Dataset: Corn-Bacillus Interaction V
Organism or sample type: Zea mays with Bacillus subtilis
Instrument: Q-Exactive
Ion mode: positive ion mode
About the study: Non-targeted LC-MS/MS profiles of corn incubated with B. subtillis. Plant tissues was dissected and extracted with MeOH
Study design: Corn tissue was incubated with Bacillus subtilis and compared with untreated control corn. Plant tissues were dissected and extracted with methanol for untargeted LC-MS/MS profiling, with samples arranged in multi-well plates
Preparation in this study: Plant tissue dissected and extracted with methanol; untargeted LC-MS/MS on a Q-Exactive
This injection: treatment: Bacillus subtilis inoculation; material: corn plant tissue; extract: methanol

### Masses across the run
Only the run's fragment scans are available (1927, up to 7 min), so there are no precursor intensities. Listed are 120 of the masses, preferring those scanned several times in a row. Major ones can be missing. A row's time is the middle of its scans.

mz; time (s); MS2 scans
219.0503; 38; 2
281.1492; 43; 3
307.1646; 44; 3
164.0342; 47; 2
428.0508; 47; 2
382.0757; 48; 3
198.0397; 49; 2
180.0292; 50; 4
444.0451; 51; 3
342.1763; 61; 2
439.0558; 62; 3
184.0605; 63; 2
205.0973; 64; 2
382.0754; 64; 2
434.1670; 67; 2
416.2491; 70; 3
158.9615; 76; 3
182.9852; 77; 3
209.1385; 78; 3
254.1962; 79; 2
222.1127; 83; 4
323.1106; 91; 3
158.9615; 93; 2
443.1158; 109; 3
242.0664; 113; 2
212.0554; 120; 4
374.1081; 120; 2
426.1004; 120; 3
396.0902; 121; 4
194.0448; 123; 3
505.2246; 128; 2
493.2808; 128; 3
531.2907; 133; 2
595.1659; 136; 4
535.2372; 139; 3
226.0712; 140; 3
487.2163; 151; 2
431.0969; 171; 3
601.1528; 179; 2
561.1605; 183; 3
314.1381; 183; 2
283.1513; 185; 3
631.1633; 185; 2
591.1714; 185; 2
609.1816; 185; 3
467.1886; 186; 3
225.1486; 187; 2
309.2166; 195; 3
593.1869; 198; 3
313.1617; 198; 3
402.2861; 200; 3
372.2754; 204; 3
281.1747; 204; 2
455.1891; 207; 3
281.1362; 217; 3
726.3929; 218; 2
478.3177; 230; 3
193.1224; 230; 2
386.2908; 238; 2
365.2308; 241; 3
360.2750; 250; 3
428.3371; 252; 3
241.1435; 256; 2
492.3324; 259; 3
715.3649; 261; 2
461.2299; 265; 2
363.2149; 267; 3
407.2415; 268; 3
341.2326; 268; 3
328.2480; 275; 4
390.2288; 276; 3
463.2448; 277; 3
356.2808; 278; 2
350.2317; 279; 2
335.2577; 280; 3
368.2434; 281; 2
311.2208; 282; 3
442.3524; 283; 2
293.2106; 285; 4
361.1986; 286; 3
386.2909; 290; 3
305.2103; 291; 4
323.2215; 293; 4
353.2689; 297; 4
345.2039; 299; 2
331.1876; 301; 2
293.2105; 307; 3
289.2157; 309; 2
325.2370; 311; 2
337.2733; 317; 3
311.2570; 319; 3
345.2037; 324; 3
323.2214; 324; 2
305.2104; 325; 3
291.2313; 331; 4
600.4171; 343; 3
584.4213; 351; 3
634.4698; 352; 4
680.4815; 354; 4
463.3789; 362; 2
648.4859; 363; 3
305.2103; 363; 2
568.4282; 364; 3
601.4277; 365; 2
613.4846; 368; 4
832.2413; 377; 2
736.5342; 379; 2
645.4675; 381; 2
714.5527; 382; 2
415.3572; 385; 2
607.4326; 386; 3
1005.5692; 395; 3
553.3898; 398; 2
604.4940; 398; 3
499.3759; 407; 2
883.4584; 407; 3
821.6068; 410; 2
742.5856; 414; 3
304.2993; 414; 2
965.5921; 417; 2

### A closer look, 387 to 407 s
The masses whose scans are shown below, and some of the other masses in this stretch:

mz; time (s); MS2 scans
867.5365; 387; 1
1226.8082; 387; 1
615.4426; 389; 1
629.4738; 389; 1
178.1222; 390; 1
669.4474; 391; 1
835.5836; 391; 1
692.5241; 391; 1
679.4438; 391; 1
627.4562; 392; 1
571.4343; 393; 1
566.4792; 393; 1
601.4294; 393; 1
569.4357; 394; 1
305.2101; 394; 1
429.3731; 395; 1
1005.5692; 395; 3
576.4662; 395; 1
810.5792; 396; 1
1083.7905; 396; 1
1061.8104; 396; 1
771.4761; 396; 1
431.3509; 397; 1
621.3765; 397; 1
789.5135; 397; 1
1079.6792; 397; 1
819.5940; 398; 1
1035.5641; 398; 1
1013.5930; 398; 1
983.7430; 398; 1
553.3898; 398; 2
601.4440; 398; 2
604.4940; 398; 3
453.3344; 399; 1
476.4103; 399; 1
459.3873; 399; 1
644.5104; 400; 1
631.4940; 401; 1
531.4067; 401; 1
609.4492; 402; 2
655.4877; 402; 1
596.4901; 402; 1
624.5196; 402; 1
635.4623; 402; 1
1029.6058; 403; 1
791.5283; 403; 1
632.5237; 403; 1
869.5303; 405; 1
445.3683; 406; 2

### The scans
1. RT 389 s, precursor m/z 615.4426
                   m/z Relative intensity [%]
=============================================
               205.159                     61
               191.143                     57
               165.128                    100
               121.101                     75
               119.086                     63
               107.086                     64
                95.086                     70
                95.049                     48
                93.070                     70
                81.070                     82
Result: Low-mass fragments fit 165.128 C11H17O+, 119.086 C9H11+, 107.086 C8H11+, 95.086 C7H11+, 95.049 C6H7O+, 93.070 C7H9+, 81.070 C6H9+. Tentative formulas, best first: C41H59O4+ 0.24. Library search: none. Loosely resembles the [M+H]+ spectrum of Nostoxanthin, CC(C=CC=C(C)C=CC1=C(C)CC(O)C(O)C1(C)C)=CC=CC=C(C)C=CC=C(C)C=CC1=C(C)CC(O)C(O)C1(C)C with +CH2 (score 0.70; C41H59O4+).

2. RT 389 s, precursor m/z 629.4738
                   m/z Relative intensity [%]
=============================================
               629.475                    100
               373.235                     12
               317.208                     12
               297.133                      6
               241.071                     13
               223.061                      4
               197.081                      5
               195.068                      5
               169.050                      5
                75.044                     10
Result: Best ion formula, uncertain: C37H66NaO6+. (p = 0.82).
Annotated peaks: 75.044: C3H7O2+ | 169.050: C8H9O4+ | 197.081: C10H13O4+ | 223.061: C11H11O5+ | 241.071: C11H13O6+ | 297.133: C15H21O6+ | 317.208: C18H30NaO3+ | 373.235: C21H34NaO4+ | 629.475: precursor

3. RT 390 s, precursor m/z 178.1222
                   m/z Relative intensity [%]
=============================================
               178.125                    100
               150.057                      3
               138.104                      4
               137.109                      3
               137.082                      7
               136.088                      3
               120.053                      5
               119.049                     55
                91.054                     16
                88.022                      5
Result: Mass differences fit C3H9N to 119.049. Low-mass fragments fit 91.054 C7H7+. Tentative formulas, best first: C11H16NO+ 0.38. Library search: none.

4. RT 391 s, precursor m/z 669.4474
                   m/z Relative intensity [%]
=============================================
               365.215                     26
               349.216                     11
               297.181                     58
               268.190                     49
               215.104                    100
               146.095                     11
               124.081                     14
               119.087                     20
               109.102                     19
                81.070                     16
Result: Low-mass fragments fit 109.102 C8H13+, 81.070 C6H9+. No formula scored well. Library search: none.

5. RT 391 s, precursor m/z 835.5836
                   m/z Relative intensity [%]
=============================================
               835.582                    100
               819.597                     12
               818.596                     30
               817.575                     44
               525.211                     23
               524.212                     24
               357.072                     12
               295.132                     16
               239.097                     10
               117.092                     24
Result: Mass differences fit H2O to 817.575. No formula scored well. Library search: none.

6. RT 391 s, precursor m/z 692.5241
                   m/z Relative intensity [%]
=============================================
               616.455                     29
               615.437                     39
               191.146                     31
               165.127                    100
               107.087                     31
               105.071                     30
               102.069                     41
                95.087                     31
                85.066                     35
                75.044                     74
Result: Low-mass fragments fit 105.071 C8H9+, 75.044 C3H7O2+. No formula scored well. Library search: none.

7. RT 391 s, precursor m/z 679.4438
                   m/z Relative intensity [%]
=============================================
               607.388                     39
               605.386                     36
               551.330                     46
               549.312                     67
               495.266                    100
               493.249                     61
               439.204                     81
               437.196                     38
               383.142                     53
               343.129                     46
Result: No formula scored well. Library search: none.

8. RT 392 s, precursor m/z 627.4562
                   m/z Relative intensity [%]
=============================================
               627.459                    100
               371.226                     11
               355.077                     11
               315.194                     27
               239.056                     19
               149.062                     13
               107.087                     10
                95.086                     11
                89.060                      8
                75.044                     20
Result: Likely formula C37H64O6 ([M+Na]+, ion C37H64NaO6+). This scan alone may not settle the call. (p = 0.87).
Annotated peaks: 75.044: C3H7O2+ | 95.086: C7H11+ | 107.087: C8H11+ | 239.056: C11H11O6+ | 315.194: C18H28NaO3+ | 627.459: precursor

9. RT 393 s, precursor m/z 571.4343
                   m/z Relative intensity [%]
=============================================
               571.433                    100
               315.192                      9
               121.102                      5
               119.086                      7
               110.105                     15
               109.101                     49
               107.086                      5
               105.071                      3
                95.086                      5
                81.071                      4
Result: Low-mass fragments fit 119.086 C9H11+, 109.101 C8H13+, 107.086 C8H11+, 95.086 C7H11+, 81.071 C6H9+. No formula scored well. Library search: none.

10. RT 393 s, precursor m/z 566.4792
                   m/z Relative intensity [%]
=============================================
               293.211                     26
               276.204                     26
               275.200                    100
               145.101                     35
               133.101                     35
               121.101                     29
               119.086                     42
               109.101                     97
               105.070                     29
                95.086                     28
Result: Likely formula C34H60O5 ([M+NH4]+, ion C34H64NO5+). (p = 0.80).
Annotated peaks: 95.086: C7H11+ | 105.070: C8H9+ | 109.101: C8H13+ | 119.086: C9H11+ | 145.101: C11H13+ | 275.200: C18H27O2+ | 293.211: C18H29O3+

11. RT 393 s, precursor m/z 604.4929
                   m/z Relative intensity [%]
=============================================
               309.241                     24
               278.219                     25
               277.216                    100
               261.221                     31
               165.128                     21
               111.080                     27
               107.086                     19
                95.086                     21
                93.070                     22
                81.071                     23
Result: Likely formula C37H62O5 ([M+NH4]+, ion C37H66NO5+). This scan alone may not settle the call. (p = 0.72).
Annotated peaks: 81.071: C6H9+ | 93.070: C7H9+ | 95.086: C7H11+ | 107.086: C8H11+ | 111.080: C7H11O+ | 165.128: C11H17O+ | 261.221: C18H29O+ | 277.216: C18H29O2+ | 309.241: C19H33O3+

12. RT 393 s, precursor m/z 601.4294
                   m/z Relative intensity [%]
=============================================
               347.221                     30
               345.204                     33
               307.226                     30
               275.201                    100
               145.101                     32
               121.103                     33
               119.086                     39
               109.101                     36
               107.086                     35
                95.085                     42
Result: Low-mass fragments fit 145.101 C11H13+, 119.086 C9H11+, 109.101 C8H13+, 107.086 C8H11+, 95.085 C7H11+. No formula scored well. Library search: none.

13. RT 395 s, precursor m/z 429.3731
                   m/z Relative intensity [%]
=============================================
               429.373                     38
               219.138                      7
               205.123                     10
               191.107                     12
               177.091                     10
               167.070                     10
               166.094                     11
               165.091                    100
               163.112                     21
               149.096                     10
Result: The ion is C29H49O2+. (p = 0.98). Likely class: Prenol lipids.
Annotated peaks: 149.096: C10H13O+ | 163.112: C11H15O+ | 165.091: C10H13O2+ | 177.091: C11H13O2+ | 191.107: C12H15O2+ | 205.123: C13H17O2+ | 219.138: C14H19O2+ | 429.373: precursor

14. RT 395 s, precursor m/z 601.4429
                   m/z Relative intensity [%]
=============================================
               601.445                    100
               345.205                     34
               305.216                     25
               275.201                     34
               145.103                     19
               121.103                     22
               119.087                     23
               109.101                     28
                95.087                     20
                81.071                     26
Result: Low-mass fragments fit 109.101 C8H13+. No formula scored well. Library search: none.

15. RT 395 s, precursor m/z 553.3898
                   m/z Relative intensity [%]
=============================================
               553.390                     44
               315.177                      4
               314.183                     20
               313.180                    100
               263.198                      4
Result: Likely formula C30H58O5S ([M+Na]+, ion C30H58NaO5S+). (p = 0.71).
Candidates for C30H58O5S [M+Na]+, with the chance of each: Didodecyl 3,3'-sulphinylbispropionate, CCCCCCCCCCCCOC(=O)CC[S+]([O-])CCC(=O)OCCCCCCCCCCCC, p=0.37 | other, p=0.63
Annotated peaks: 263.198: C15H28NaO2+ | 313.180: C15H30NaO3S+ | 553.390: precursor

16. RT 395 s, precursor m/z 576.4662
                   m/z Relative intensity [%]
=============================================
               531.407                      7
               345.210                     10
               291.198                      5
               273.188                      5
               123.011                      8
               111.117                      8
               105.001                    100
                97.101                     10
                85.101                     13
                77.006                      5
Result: Likely formula C32H62O5S ([M+NH4]+, ion C32H66NO5S+). (p = 0.81). Likely class: Carboxylic acids and derivatives.
Candidates for C32H62O5S [M+NH4]+, with the chance of each: CCCCCCCCCCCCCCOC(=O)CCS(=O)CCC(=O)OCCCCCCCCCCCC (in silico), p=0.19 | other, p=0.81
Annotated peaks: 77.006: C2H5OS+ | 85.101: C6H13+ | 97.101: C7H13+ | 105.001: C3H5O2S+ | 111.117: C8H15+ | 123.011: C3H7O3S+ | 273.188: C15H29O2S+ | 291.198: C15H31O3S+ | 531.407: C30H59O5S+

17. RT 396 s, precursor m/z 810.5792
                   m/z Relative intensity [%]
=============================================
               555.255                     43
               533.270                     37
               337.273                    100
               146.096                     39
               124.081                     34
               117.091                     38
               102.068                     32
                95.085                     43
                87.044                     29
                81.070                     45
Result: Low-mass fragments fit 146.096 C10H12N+, 95.085 C7H11+, 87.044 C4H7O2+, 81.070 C6H9+. No formula scored well. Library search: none.

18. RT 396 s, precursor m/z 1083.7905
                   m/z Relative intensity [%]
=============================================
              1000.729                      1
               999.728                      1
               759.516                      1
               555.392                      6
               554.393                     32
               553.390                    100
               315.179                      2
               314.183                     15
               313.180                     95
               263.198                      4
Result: Appears at about the same time as scan 15, and the two masses fit one molecule, C30H58O5S, as [M+Na]+ there and [2M+Na]+ here. The ion is then C60H116NaO10S2+.

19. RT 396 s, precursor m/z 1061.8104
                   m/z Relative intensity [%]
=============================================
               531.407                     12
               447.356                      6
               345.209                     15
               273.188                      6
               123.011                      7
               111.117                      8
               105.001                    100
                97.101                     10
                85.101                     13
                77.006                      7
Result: Best ion formula, uncertain: C60H117O10S2+. (p = 0.58).
Annotated peaks: 77.006: C2H5OS+ | 85.101: C6H13+ | 97.101: C7H13+ | 105.001: C3H5O2S+ | 111.117: C8H15+ | 123.011: C3H7O3S+ | 273.188: C15H29O2S+ | 345.209: C18H33O4S+

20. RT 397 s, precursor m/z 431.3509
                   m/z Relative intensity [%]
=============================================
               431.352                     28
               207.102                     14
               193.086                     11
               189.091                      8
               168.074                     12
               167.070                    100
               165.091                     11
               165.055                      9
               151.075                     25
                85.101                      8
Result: The ion is C28H47O3+. (p = 0.93).
Annotated peaks: 85.101: C6H13+ | 151.075: C9H11O2+ | 165.055: C9H9O3+ | 165.091: C10H13O2+ | 167.070: C9H11O3+ | 189.091: C12H13O2+ | 193.086: C11H13O3+ | 207.102: C12H15O3+ | 431.352: precursor

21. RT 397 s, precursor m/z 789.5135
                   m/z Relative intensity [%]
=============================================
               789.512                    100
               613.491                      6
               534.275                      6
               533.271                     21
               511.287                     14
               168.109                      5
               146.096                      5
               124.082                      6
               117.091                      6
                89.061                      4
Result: Low-mass fragments fit 146.096 C10H12N+, 117.091 C6H13O2+. No formula scored well. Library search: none.

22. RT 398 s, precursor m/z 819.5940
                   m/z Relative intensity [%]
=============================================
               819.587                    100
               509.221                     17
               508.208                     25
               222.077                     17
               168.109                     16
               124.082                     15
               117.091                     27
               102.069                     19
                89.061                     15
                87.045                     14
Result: Low-mass fragments fit 117.091 C6H13O2+, 87.045 C4H7O2+. No formula scored well. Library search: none.

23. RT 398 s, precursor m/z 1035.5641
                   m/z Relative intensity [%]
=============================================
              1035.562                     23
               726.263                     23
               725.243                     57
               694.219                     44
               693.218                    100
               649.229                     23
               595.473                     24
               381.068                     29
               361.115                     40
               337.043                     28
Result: No formula scored well. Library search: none.

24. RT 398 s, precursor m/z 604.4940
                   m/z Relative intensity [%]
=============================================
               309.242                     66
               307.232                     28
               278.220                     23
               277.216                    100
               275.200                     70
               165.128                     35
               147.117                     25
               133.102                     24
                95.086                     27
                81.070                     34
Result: Likely formula C37H62O5 ([M+NH4]+, ion C37H66NO5+). (p = 0.76).
Annotated peaks: 81.070: C6H9+ | 95.086: C7H11+ | 147.117: C11H15+ | 165.128: C11H17O+ | 275.200: C18H27O2+ | 277.216: C18H29O2+ | 309.242: C19H33O3+

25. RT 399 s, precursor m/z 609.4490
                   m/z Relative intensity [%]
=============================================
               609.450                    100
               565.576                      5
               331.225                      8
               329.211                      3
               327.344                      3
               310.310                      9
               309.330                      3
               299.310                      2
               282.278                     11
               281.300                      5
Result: Comes out with scan 11, and the two masses fit one molecule, C37H62O5, as [M+NH4]+ there and [M+Na]+ here. That would make the ion C37H62NaO5+.

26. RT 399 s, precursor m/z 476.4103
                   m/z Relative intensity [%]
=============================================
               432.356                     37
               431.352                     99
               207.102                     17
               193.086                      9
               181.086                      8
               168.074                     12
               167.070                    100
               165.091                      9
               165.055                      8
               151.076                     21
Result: Best ion formula, uncertain: C30H54NO3+. This spectrum alone may not be enough to confirm it. (p = 0.73).
Annotated peaks: 151.076: C9H11O2+ | 165.055: C9H9O3+ | 165.091: C10H13O2+ | 167.070: C9H11O3+ | 181.086: C10H13O3+ | 193.086: C11H13O3+ | 207.102: C12H15O3+ | 431.352: C28H47O3+

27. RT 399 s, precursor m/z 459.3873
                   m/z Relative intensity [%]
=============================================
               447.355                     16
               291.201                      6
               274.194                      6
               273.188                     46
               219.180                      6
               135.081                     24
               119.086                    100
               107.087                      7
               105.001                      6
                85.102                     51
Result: Low-mass fragments fit 135.081 C9H11O+, 119.086 C9H11+. No formula scored well. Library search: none.

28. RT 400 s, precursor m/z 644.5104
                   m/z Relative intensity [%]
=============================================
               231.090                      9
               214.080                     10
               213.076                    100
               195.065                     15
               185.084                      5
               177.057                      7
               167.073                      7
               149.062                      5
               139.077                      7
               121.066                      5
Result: Likely formula C36H66O8 ([M+NH4]+, ion C36H70NO8+). (p = 0.76).
Annotated peaks: 195.065: C10H11O4+ | 213.076: C10H13O5+

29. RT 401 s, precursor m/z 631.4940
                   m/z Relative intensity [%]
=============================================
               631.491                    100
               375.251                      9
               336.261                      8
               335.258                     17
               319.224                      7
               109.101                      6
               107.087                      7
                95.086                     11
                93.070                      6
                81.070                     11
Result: Best ion formula, uncertain: C37H68NaO6+.
Annotated peaks: 81.070: C6H9+ | 93.070: C7H9+ | 95.086: C7H11+ | 109.101: C8H13+ | 319.224: C18H32NaO3+ | 335.258: C21H35O3+ | 375.251: C21H36NaO4+ | 631.491: precursor

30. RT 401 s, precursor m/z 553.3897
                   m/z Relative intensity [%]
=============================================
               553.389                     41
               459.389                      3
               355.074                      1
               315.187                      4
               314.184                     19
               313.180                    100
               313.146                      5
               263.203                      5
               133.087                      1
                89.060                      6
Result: Best ion formula, uncertain: C30H58NaO5S+. (p = 0.71).
Candidates for C30H58O5S [M+Na]+, with the chance of each: Didodecyl 3,3'-sulphinylbispropionate, CCCCCCCCCCCCOC(=O)CC[S+]([O-])CCC(=O)OCCCCCCCCCCCC, p=0.37 | other, p=0.63
Annotated peaks: 263.203: C14H31O2S+ | 313.146: C14H26NaO4S+ | 313.180: C15H30NaO3S+ | 553.389: precursor

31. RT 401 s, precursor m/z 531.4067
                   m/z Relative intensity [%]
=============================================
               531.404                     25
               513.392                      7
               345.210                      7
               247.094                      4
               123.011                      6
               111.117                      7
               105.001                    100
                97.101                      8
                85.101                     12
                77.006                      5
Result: Appears at about the same time as scan 15, and the two masses fit one molecule, C30H58O5S, as [M+Na]+ there and [M+H]+ here. The ion is then C30H59O5S+.
Candidates for C30H58O5S [M+H]+, with the chance of each: Didodecyl 3,3'-sulphinylbispropionate, CCCCCCCCCCCCOC(=O)CC[S+]([O-])CCC(=O)OCCCCCCCCCCCC, p=0.44 | CCCCCCCCCCCCOC(=O)CCSCCC(=O)OCCCCCCC(O)CCCCC, p=0.04 | CCCCCCCCCCCCOC(=O)CCSCC(O)C(=O)OCCCCCCCCCCCC, p=0.03 | CCCCCCCCCCCCOC(=O)CCSCCC(=O)OCCCCCCCCCCCCO (in silico), p=0.03 | other, p=0.46
Annotated peaks: 77.006: C2H5OS+ | 85.101: C6H13+ | 97.101: C7H13+ | 105.001: C3H5O2S+ | 111.117: C8H15+ | 123.011: C3H7O3S+ | 345.210: C18H33O4S+ | 531.404: precursor

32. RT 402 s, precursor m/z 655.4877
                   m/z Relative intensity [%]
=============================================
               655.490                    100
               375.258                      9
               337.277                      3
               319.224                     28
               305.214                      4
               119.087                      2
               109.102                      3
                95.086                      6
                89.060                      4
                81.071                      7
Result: Likely formula C39H68O6 ([M+Na]+, ion C39H68NaO6+). This scan alone may not settle the call. (p = 0.77).
Annotated peaks: 81.071: C6H9+ | 95.086: C7H11+ | 109.102: C8H13+ | 119.087: C9H11+ | 319.224: C18H32NaO3+ | 655.490: precursor

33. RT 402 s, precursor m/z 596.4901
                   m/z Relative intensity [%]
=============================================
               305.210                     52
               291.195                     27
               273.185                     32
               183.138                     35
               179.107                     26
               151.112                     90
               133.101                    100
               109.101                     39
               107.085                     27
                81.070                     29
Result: Tentative formulas, best first: C35H66NO6+ 0.54. If right, neutral C35H62O6, [M+NH4]+. If C35H66NO6+: peaks explained: 305.210 C19H29O3+, 291.195 C18H27O3+, 273.185 C18H25O2+, 183.138 C11H19O2+, 179.107 C11H15O2+, 151.112 C10H15O+, 109.101 C8H13+, 107.085 C8H11+, 81.070 C6H9+. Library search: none.

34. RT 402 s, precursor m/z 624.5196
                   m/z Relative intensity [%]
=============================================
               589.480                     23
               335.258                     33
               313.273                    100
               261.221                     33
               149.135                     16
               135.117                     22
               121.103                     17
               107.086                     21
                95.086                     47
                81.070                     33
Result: Best ion formula, uncertain: C37H70NO6+.
Annotated peaks: 81.070: C6H9+ | 95.086: C7H11+ | 107.086: C8H11+ | 135.117: C10H15+ | 261.221: C18H29O+ | 313.273: C19H37O3+ | 335.258: C21H35O3+ | 589.480: C37H65O5+

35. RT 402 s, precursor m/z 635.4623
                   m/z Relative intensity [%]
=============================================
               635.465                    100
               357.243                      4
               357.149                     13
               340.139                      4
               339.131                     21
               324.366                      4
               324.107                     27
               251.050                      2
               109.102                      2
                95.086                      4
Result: The ion is C39H64NaO5+. Another ion of the same compound would help confirm this.

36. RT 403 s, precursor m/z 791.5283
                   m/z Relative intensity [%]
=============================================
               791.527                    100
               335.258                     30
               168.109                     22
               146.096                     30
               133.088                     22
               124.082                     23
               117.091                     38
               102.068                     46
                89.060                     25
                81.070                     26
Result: Low-mass fragments fit 146.096 C10H12N+, 89.060 C4H9O2+, 81.070 C6H9+. No formula scored well. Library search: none.

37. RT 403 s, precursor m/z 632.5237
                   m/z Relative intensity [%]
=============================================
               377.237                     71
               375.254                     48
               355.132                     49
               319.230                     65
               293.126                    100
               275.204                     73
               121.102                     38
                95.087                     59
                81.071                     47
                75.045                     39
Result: Best ion formula, uncertain: C39H70NO5+.

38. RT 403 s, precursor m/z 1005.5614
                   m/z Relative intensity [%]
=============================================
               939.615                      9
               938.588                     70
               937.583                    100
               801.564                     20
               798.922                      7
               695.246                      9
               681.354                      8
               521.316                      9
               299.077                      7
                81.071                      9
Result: Low-mass fragments fit 81.071 C6H9+. No formula scored well. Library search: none.

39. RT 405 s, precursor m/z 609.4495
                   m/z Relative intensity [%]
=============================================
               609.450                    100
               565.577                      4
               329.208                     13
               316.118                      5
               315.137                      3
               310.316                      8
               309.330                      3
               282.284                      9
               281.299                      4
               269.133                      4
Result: Elutes with scan 11, and the two masses fit one molecule, C37H62O5, as [M+NH4]+ there and [M+Na]+ here. The ion is then C37H62NaO5+.

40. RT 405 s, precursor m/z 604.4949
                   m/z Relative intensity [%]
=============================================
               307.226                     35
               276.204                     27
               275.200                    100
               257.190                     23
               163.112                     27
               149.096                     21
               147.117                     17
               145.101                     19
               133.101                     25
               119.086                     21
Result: Likely formula C37H62O5 ([M+NH4]+, ion C37H66NO5+). This scan alone may not settle the call. (p = 0.70).
Annotated peaks: 119.086: C9H11+ | 145.101: C11H13+ | 147.117: C11H15+ | 149.096: C10H13O+ | 163.112: C11H15O+ | 257.190: C18H25O+ | 275.200: C18H27O2+ | 307.226: C19H31O3+

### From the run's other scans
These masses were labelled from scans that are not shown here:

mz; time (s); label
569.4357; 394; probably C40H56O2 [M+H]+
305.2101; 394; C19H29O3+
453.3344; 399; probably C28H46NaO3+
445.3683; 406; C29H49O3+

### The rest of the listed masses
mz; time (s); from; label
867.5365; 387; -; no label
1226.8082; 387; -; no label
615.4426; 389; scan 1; no label
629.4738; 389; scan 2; tentatively C37H66NaO6+
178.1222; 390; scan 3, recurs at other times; no label (perhaps background, or a peak's tail)
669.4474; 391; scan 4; no label
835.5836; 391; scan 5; no label
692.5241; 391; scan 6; no label
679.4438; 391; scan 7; no label
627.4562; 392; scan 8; probably C37H64O6 [M+Na]+
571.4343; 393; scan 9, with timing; probably [M+Na]+ of the molecule that gives 566.4792 (C34H60O5)
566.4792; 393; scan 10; probably C34H60O5 [M+NH4]+
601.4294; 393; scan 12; no label
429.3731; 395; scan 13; C29H49O2+
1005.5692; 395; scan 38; no label
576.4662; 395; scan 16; probably C32H62O5S [M+NH4]+
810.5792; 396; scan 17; no label
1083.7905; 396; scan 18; tentatively C60H116NaO10S2+ (the spectrum may be mixed)
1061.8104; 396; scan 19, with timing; probably [2M+H]+ of the molecule that gives 531.4067 (C30H58O5S)
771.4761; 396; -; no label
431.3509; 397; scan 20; C28H47O3+
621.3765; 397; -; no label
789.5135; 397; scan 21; no label
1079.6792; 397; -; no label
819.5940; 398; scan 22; no label
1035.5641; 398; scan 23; no label
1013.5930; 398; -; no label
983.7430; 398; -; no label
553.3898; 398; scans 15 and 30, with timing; probably [M+Na]+ of the molecule that gives 531.4067 (C30H58O5S)
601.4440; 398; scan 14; no label
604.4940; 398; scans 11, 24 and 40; probably C37H62O5 [M+NH4]+
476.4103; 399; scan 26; tentatively C30H54NO3+
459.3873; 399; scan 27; no label
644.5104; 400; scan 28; probably C36H66O8 [M+NH4]+
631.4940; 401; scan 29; tentatively C37H68NaO6+
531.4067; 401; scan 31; probably C30H58O5S [M+H]+
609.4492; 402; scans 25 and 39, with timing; probably [M+Na]+ of the molecule that gives 604.4940 (C37H62O5)
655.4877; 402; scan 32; probably C39H68O6 [M+Na]+
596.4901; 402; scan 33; no label
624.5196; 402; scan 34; tentatively C37H70NO6+
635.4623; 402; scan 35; probably C39H64NaO5+
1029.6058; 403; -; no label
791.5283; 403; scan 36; no label
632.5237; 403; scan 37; tentatively C39H70NO5+
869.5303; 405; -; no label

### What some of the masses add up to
- At 393 s, 2 masses probably come from one molecule, C34H60O5: 566.4792 [M+NH4]+ and 571.4343 [M+Na]+.
- At 398 s, 2 masses probably come from one molecule, C37H62O5: 604.4940 [M+NH4]+ and 609.4492 [M+Na]+.
- At 401 s, 3 masses probably come from one molecule, C30H58O5S: 531.4067 [M+H]+, 553.3898 [M+Na]+ and 1061.8104 [2M+H]+.